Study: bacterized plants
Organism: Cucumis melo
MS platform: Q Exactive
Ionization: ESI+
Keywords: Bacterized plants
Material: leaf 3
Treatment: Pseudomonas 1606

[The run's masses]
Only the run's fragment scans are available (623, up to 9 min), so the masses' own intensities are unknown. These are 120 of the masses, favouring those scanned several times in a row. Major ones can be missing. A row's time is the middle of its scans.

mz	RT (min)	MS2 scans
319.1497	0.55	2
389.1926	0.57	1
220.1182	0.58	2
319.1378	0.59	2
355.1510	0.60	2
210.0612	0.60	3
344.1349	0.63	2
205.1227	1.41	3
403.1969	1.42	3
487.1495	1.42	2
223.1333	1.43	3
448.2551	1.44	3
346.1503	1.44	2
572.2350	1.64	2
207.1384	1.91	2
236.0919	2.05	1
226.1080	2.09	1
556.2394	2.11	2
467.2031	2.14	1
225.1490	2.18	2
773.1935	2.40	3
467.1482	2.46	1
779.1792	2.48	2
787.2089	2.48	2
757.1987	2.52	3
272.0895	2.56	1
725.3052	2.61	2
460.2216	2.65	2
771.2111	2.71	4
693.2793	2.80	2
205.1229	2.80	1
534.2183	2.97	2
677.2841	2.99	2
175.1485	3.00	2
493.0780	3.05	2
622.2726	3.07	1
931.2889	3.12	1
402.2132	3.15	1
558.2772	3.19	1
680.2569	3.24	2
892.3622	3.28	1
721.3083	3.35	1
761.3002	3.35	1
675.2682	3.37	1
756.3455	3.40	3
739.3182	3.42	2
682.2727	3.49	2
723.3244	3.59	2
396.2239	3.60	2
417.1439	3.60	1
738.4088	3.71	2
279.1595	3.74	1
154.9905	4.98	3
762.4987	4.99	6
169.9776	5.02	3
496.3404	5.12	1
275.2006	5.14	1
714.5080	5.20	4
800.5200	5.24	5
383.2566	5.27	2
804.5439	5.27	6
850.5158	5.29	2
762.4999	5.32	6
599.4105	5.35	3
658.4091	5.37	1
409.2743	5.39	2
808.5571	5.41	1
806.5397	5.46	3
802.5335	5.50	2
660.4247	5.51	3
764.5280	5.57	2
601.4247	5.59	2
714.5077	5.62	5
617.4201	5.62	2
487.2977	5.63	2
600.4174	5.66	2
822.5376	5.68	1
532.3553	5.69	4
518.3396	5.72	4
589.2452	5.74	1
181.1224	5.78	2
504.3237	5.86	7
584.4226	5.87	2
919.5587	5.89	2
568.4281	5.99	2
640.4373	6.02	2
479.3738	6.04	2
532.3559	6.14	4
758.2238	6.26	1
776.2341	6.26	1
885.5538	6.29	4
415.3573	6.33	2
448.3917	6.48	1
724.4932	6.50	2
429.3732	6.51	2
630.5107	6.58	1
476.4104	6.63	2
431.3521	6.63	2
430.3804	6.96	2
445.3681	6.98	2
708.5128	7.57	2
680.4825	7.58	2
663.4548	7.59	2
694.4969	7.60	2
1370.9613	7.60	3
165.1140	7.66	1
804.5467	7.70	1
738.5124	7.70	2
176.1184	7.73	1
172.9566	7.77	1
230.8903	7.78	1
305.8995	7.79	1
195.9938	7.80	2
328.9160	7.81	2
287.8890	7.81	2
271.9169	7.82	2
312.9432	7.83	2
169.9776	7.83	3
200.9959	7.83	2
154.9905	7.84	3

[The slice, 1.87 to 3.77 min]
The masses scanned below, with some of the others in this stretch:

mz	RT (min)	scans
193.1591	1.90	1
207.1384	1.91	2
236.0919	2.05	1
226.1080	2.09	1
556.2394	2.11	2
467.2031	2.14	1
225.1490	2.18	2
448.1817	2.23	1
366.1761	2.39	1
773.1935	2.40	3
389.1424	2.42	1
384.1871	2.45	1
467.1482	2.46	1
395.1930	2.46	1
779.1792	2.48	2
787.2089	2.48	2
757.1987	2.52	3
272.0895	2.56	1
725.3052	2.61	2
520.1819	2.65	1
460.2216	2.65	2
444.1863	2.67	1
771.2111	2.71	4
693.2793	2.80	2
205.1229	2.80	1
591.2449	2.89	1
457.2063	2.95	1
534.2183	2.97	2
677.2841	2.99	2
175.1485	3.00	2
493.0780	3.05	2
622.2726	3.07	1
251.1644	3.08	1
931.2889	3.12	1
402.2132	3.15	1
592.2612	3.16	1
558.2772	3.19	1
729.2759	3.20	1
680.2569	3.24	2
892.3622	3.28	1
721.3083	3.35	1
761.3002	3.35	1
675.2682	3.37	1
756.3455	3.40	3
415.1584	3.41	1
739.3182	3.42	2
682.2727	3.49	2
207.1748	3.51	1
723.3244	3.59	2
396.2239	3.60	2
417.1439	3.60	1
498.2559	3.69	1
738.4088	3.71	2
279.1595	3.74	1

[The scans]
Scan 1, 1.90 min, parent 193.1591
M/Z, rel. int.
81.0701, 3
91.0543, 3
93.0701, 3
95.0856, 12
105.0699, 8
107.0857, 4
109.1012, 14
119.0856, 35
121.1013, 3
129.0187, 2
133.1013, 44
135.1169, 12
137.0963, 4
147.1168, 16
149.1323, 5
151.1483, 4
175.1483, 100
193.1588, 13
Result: The ion is C13H21O+.
Peak formulas, by exact mass:
- 193.1588 precursor
- 175.1483 C13H19+ (H2O lost)
- 149.1323 C11H17+ (C2H4O lost)
- 147.1168 C11H15+ (C2H6O lost)
- 137.0963 C9H13O+ (C4H8 lost)
- 135.1169 C10H15+ (C3H6O lost)
- 133.1013 C10H13+ (C3H8O lost)
- 119.0856 C9H11+ (C4H10O lost)
- 109.1012 C8H13+ (C5H8O lost)
- 105.0699 C8H9+ (C5H12O lost)
- 95.0856 C7H11+ (C6H10O lost)

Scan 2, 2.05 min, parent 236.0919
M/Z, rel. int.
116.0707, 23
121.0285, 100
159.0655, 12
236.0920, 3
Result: Likely formula C12H13NO4 ([M+H]+, ion C12H14NO4+).
Peak formulas, by exact mass:
- 236.0920 precursor
- 159.0655 C7H11O4+ (C5H3N lost)
- 121.0285 C7H5O2+
- 116.0707 C5H10NO2+

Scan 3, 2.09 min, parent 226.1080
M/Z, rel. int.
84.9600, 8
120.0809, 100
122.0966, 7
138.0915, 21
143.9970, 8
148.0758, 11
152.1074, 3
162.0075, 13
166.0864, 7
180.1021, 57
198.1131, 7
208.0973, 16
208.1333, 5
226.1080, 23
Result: Likely formula C11H15NO4 ([M+H]+, ion C11H16NO4+).
Peak formulas, by exact mass:
- 226.1080 precursor
- 208.0973 C11H14NO3+ (H2O lost)
- 198.1131 C10H16NO3+ (CO lost)
- 180.1021 C10H14NO2+ (CH2O2 lost)
- 166.0864 C9H12NO2+ (C2H4O2 lost)
- 148.0758 C9H10NO+ (C2H6O3 lost)
- 138.0915 C8H12NO+ (C3H4O3 lost)
- 122.0966 C8H12N+
- 120.0809 C8H10N+

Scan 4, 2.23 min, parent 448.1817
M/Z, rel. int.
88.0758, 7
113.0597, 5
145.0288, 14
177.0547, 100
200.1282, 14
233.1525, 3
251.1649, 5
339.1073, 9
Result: The ion is C19H30NO11+. Class: Glycerolipids.
Peak formulas, by exact mass:
- 339.1073 C16H19O8+
- 251.1649 C15H23O3+
- 200.1282 C10H18NO3+
- 177.0547 C10H9O3+
- 145.0288 C9H5O2+
- 113.0597 C6H9O2+

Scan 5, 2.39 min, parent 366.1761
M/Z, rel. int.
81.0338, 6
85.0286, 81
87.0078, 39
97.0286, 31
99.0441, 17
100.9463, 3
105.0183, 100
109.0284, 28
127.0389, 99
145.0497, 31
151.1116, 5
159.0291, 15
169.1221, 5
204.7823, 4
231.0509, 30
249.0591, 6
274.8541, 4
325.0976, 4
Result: Likely formula C15H24O9 ([M+NH4]+, ion C15H28NO9+).
Peak formulas, by exact mass:
- 169.1221 C10H17O2+
- 159.0291 C6H7O5+
- 151.1116 C10H15O+
- 145.0497 C6H9O4+
- 127.0389 C6H7O3+
- 109.0284 C6H5O2+
- 105.0183 C3H5O4+
- 99.0441 C5H7O2+
- 97.0286 C5H5O2+
- 87.0078 C3H3O3+
- 85.0286 C4H5O2+
- 81.0338 C5H5O+
Chance of each structure for C15H24O9 [M+NH4]+:
- CCC=CCCOC1OC(COC(=O)CC(=O)O)C(O)C(O)C1O, p=43%
- not listed, p=57%

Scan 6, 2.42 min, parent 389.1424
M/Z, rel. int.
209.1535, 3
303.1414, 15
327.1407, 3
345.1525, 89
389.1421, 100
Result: Likely formula C15H26O10 ([M+Na]+, ion C15H26NaO10+).
Peak formulas, by exact mass:
- 389.1421 precursor
- 345.1525 C14H26NaO8+ (CO2 lost)
- 303.1414 C12H24NaO7+ (C3H2O3 lost)

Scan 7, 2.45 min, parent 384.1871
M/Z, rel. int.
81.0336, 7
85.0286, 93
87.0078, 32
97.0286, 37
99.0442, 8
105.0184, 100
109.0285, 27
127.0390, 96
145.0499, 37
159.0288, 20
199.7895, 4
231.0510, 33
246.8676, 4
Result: Comes out with scan 6, and together they fit one molecule, C15H26O10, as [M+Na]+ there and [M+NH4]+ here. That would make the ion C15H30NO10+.
Peak formulas, by exact mass:
- 159.0288 C6H7O5+
- 145.0499 C6H9O4+
- 127.0390 C6H7O3+
- 109.0285 C6H5O2+
- 105.0184 C3H5O4+
- 99.0442 C5H7O2+
- 97.0286 C5H5O2+
- 87.0078 C3H3O3+
- 85.0286 C4H5O2+
- 81.0336 C5H5O+
Chance of each structure for C15H26O10 [M+NH4]+:
- CCCCOCCOC1OC(COC(=O)CC(=O)O)C(O)C(O)C1O (in silico), p=19%
- not listed, p=81%

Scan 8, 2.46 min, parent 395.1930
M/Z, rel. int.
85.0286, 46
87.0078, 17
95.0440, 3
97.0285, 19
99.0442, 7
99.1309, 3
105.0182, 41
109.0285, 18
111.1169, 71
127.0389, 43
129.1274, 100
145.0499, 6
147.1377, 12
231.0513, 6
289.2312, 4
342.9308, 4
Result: Likely formula C17H30O10 ([M+H]+, ion C17H31O10+). Class: Fatty Acyls.
Peak formulas, by exact mass:
- 147.1377 C8H19O2+
- 145.0499 C6H9O4+
- 129.1274 C8H17O+
- 127.0389 C6H7O3+
- 111.1169 C8H15+
- 109.0285 C6H5O2+
- 105.0182 C3H5O4+
- 99.0442 C5H7O2+
- 97.0285 C5H5O2+
- 87.0078 C3H3O3+
- 85.0286 C4H5O2+

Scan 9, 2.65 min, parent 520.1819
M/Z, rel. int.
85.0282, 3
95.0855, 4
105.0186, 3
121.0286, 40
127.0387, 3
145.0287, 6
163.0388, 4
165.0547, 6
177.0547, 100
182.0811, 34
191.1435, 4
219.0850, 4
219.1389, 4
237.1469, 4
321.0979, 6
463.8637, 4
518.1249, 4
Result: The ion is C25H30NO11+. Class: Cinnamic acids and derivatives.
Peak formulas, by exact mass:
- 321.0979 C16H17O7+
- 191.1435 C13H19O+
- 182.0811 C9H12NO3+
- 177.0547 C10H9O3+
- 165.0547 C9H9O3+
- 163.0388 C9H7O3+
- 145.0287 C9H5O2+
- 121.0286 C7H5O2+

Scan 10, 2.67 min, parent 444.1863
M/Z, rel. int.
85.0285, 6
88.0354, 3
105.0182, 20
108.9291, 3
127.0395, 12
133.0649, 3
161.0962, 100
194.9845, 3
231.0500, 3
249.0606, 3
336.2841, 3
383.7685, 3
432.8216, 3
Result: Likely formula C20H26O10 ([M+NH4]+, ion C20H30NO10+).
Peak formulas, by exact mass:
- 161.0962 C11H13O+
- 127.0395 C6H7O3+
- 105.0182 C3H5O4+
- 85.0285 C4H5O2+

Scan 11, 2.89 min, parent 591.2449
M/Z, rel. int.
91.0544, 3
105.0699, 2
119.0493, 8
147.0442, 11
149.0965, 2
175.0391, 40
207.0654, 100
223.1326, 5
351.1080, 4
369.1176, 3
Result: The ion is C30H39O12+.
Peak formulas, by exact mass:
- 351.1080 C17H19O8+
- 223.1326 C13H19O3+
- 207.0654 C11H11O4+
- 175.0391 C10H7O3+
- 147.0442 C9H7O2+
- 119.0493 C8H7O+

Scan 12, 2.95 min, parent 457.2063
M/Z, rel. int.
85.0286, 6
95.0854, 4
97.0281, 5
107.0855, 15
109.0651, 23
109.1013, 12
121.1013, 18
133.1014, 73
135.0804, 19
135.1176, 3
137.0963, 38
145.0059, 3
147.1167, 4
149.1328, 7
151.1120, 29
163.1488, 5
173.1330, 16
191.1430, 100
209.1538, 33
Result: The ion is C22H33O10+.
Peak formulas, by exact mass:
- 209.1538 C13H21O2+
- 191.1430 C13H19O+
- 173.1330 C13H17+
- 163.1488 C12H19+
- 151.1120 C10H15O+
- 149.1328 C11H17+
- 137.0963 C9H13O+
- 135.0804 C9H11O+
- 133.1014 C10H13+
- 121.1013 C9H13+
- 109.1013 C8H13+
- 109.0651 C7H9O+
- 107.0855 C8H11+
- 97.0281 C5H5O2+
- 85.0286 C4H5O2+

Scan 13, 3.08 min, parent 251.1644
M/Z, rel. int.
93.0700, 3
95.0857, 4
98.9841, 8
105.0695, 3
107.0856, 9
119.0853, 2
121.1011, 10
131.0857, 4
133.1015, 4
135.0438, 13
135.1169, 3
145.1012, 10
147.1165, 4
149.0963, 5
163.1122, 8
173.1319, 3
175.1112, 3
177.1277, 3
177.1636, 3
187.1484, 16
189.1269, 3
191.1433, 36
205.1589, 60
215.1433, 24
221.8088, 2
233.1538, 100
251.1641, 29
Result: Level 3: related to the [M+H]+ ion of Terrecyclic Acid, C=C1C(=O)CC2C3CCC(C(=O)O)C12CC3(C)C, with +H2 (+2.0157 Da). Formula C15H22O3, [M+H]+. The formula is firmer than the structure.
Peak formulas, by exact mass:
- 251.1641 precursor
- 233.1538 C15H21O2+ (H2O lost)
- 215.1433 C15H19O+ (2 H2O lost)
- 205.1589 C14H21O+ (CH2O2 lost)
- 191.1433 C13H19O+ (C2H4O2 lost)
- 189.1269 C13H17O+ (C2H6O2 lost)
- 187.1484 C14H19+ (CH2O2 + H2O lost)
- 177.1636 C13H21+ (C2H2O3 lost)
- 177.1277 C12H17O+ (C3H6O2 lost)
- 175.1112 C12H15O+ (C3H8O2 lost)
- 173.1319 C13H17+ (C2H6O3 lost)
- 163.1122 C11H15O+ (C4H8O2 lost)
- 149.0963 C10H13O+
- 147.1165 C11H15+
- 145.1012 C11H13+
- 135.1169 C10H15+
- 133.1015 C10H13+
- 131.0857 C10H11+
- 121.1011 C9H13+
- 119.0853 C9H11+
- 107.0856 C8H11+
- 105.0695 C8H9+
- 95.0857 C7H11+
- 93.0700 C7H9+

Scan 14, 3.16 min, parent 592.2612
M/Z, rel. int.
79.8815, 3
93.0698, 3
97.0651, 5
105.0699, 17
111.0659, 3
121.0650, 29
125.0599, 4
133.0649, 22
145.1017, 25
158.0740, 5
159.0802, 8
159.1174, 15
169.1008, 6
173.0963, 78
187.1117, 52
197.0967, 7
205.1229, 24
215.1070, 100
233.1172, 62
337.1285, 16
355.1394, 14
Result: The ion is C26H42NO14+.
Peak formulas, by exact mass:
- 355.1394 C17H23O8+
- 337.1285 C17H21O7+
- 233.1172 C14H17O3+
- 215.1070 C14H15O2+
- 205.1229 C13H17O2+
- 197.0967 C14H13O+
- 187.1117 C13H15O+
- 173.0963 C12H13O+
- 169.1008 C13H13+
- 159.1174 C12H15+
- 159.0802 C11H11O+
- 145.1017 C11H13+
- 133.0649 C9H9O+
- 121.0650 C8H9O+
- 105.0699 C8H9+
- 97.0651 C6H9O+

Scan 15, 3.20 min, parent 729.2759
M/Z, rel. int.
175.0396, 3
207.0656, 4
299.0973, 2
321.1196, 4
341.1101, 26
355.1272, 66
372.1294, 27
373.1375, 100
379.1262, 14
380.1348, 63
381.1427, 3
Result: Likely formula C36H42N4O11 ([M+Na]+, ion C36H42N4NaO11+). This ion alone may not settle the call.
Peak formulas, by exact mass:
- 380.1348 C18H22NO8+
- 373.1375 C17H22N2NaO6+
- 372.1294 C16H22NO9+
- 355.1272 C17H20N2NaO5+

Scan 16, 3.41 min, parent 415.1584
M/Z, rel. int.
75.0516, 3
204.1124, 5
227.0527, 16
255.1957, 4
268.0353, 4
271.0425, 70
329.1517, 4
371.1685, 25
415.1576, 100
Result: Likely formula C17H28O10 ([M+Na]+, ion C17H28NaO10+).
Peak formulas, by exact mass:
- 415.1576 precursor
- 371.1685 C16H28NaO8+ (CO2 lost)
- 271.0425 C9H12NaO8+
- 227.0527 C8H12NaO6+
Chance of each structure for C17H28O10 [M+Na]+:
- CCCCCCCC(=O)OC1OC(COC(=O)CC(=O)O)C(O)C(O)C1O (in silico), p=19%
- not listed, p=81%

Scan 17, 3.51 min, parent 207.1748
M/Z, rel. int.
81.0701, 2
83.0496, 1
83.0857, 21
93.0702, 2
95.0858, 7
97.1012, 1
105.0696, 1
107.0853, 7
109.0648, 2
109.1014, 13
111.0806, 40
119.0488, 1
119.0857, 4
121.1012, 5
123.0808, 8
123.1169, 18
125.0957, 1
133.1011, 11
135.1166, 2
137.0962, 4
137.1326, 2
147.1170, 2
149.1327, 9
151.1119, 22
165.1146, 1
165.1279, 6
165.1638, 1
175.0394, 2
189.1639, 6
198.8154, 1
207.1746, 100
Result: The ion is C14H23O+.
Peak formulas, by exact mass:
- 207.1746 precursor
- 189.1639 C14H21+ (H2O lost)
- 165.1279 C11H17O+ (C3H6 lost)
- 151.1119 C10H15O+ (C4H8 lost)
- 149.1327 C11H17+ (C3H6O lost)
- 147.1170 C11H15+ (C3H8O lost)
- 137.1326 C10H17+ (C4H6O lost)
- 137.0962 C9H13O+ (C5H10 lost)
- 135.1166 C10H15+ (C4H8O lost)
- 133.1011 C10H13+ (C4H10O lost)
- 123.1169 C9H15+ (C5H8O lost)
- 123.0808 C8H11O+ (C6H12 lost)
- 121.1012 C9H13+ (C5H10O lost)
- 119.0857 C9H11+ (C5H12O lost)
- 111.0806 C7H11O+ (C7H12 lost)
- 109.1014 C8H13+ (C6H10O lost)
- 109.0648 C7H9O+ (C7H14 lost)
- 107.0853 C8H11+
- 95.0858 C7H11+
- 93.0702 C7H9+
- 83.0857 C6H11+
- 81.0701 C6H9+
Chance of each structure for C14H22O [M+H]+:
- CC(=O)C(C)=CC1C(C)=CCCC1(C)C, p=8%
- alpha-Irone, CC(=O)C=CC1C(C)=CCC(C)C1(C)C, p=5%
- not listed, p=87%

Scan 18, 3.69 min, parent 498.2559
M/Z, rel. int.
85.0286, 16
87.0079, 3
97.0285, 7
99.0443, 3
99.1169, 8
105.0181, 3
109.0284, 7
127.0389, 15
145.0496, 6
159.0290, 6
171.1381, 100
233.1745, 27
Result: Likely formula C21H36O12 ([M+NH4]+, ion C21H40NO12+).
Peak formulas, by exact mass:
- 233.1745 C12H25O4+
- 171.1381 C10H19O2+
- 159.0290 C6H7O5+
- 145.0496 C6H9O4+
- 127.0389 C6H7O3+
- 109.0284 C6H5O2+
- 99.1169 C7H15+
- 97.0285 C5H5O2+
- 85.0286 C4H5O2+

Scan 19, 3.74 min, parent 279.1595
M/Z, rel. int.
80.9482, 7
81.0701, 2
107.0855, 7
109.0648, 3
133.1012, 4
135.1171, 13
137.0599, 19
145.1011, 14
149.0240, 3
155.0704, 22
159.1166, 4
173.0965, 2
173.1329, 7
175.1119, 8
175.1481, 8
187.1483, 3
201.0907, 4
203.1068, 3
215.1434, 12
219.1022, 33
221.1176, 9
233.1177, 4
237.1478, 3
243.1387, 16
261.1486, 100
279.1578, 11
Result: Likely formula C16H22O4 ([M+H]+, ion C16H23O4+).
Peak formulas, by exact mass:
- 279.1578 precursor
- 261.1486 C16H21O3+ (H2O lost)
- 243.1387 C16H19O2+ (2 H2O lost)
- 233.1177 C14H17O3+ (C2H6O lost)
- 221.1176 C13H17O3+ (C3H6O lost)
- 219.1022 C13H15O3+ (C3H8O lost)
- 215.1434 C15H19O+ (CH2O2 + H2O lost)
- 175.1481 C13H19+
- 175.1119 C12H15O+
- 173.1329 C13H17+
- 155.0704 C8H11O3+
- 145.1011 C11H13+
- 137.0599 C8H9O2+
- 135.1171 C10H15+
- 107.0855 C8H11+

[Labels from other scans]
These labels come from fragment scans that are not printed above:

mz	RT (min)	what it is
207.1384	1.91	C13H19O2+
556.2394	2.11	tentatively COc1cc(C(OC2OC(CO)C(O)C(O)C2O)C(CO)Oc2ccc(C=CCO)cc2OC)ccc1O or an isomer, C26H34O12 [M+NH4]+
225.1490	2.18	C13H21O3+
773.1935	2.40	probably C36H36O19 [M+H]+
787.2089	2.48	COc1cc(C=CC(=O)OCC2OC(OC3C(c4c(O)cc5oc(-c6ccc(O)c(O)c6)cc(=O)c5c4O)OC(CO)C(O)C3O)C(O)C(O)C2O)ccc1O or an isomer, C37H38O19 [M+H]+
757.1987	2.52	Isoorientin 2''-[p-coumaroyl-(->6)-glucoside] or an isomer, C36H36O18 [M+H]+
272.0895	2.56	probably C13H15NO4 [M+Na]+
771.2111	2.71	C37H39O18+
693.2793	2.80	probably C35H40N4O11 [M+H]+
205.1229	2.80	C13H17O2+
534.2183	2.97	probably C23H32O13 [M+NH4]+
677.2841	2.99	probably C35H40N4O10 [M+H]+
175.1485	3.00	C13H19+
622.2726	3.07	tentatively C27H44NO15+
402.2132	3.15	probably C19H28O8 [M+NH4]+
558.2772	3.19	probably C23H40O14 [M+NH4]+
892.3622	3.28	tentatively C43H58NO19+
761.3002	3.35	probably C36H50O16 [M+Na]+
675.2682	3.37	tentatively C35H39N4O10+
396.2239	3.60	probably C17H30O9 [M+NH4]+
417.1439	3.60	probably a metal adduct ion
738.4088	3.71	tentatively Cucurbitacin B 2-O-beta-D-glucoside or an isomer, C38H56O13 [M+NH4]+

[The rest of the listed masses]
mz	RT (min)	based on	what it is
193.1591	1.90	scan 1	C13H21O+
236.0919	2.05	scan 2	probably C12H13NO4 [M+H]+
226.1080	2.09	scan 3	probably C11H15NO4 [M+H]+
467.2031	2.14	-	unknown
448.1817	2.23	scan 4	C19H30NO11+
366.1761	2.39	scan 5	probably C15H24O9 [M+NH4]+
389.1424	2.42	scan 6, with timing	probably [M+Na]+ of the molecule that gives 384.1871 (C15H26O10)
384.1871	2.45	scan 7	probably C15H26O10 [M+NH4]+
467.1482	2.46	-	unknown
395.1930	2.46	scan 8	probably C17H30O10 [M+H]+
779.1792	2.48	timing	probably [M+Na]+ of the molecule that gives 757.1987 (C36H36O18)
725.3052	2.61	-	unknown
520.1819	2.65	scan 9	C25H30NO11+
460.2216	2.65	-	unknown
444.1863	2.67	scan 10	probably C20H26O10 [M+NH4]+
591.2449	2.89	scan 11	C30H39O12+
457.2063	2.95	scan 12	C22H33O10+
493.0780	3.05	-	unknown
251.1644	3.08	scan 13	probably C15H22O3 [M+H]+
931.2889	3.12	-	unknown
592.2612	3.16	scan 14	C26H42NO14+
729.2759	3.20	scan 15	probably C36H42N4O11 [M+Na]+
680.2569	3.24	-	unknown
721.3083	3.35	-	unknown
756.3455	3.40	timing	probably [M+NH4]+ of the molecule that gives 761.3002 (C36H50O16)
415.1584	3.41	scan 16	probably C17H28O10 [M+Na]+
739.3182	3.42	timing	probably [M+H]+ of the molecule that gives 761.3002 (C36H50O16)
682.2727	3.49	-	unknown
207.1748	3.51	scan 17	C14H23O+
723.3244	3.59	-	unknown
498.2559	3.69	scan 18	probably C21H36O12 [M+NH4]+
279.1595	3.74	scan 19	probably C16H22O4 [M+H]+

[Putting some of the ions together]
- At 2.45 min, 2 masses probably come from one molecule, C15H26O10: 384.1871 [M+NH4]+ and 389.1424 [M+Na]+.
- At 2.52 min, 2 masses probably come from one molecule, Isoorientin 2''-[p-coumaroyl-(->6)-glucoside] or an isomer (C36H36O18): 757.1987 [M+H]+ and 779.1792 [M+Na]+.
- At 3.35 min, 3 masses probably come from one molecule, C36H50O16: 761.3002 [M+Na]+, 739.3182 [M+H]+ and 756.3455 [M+NH4]+.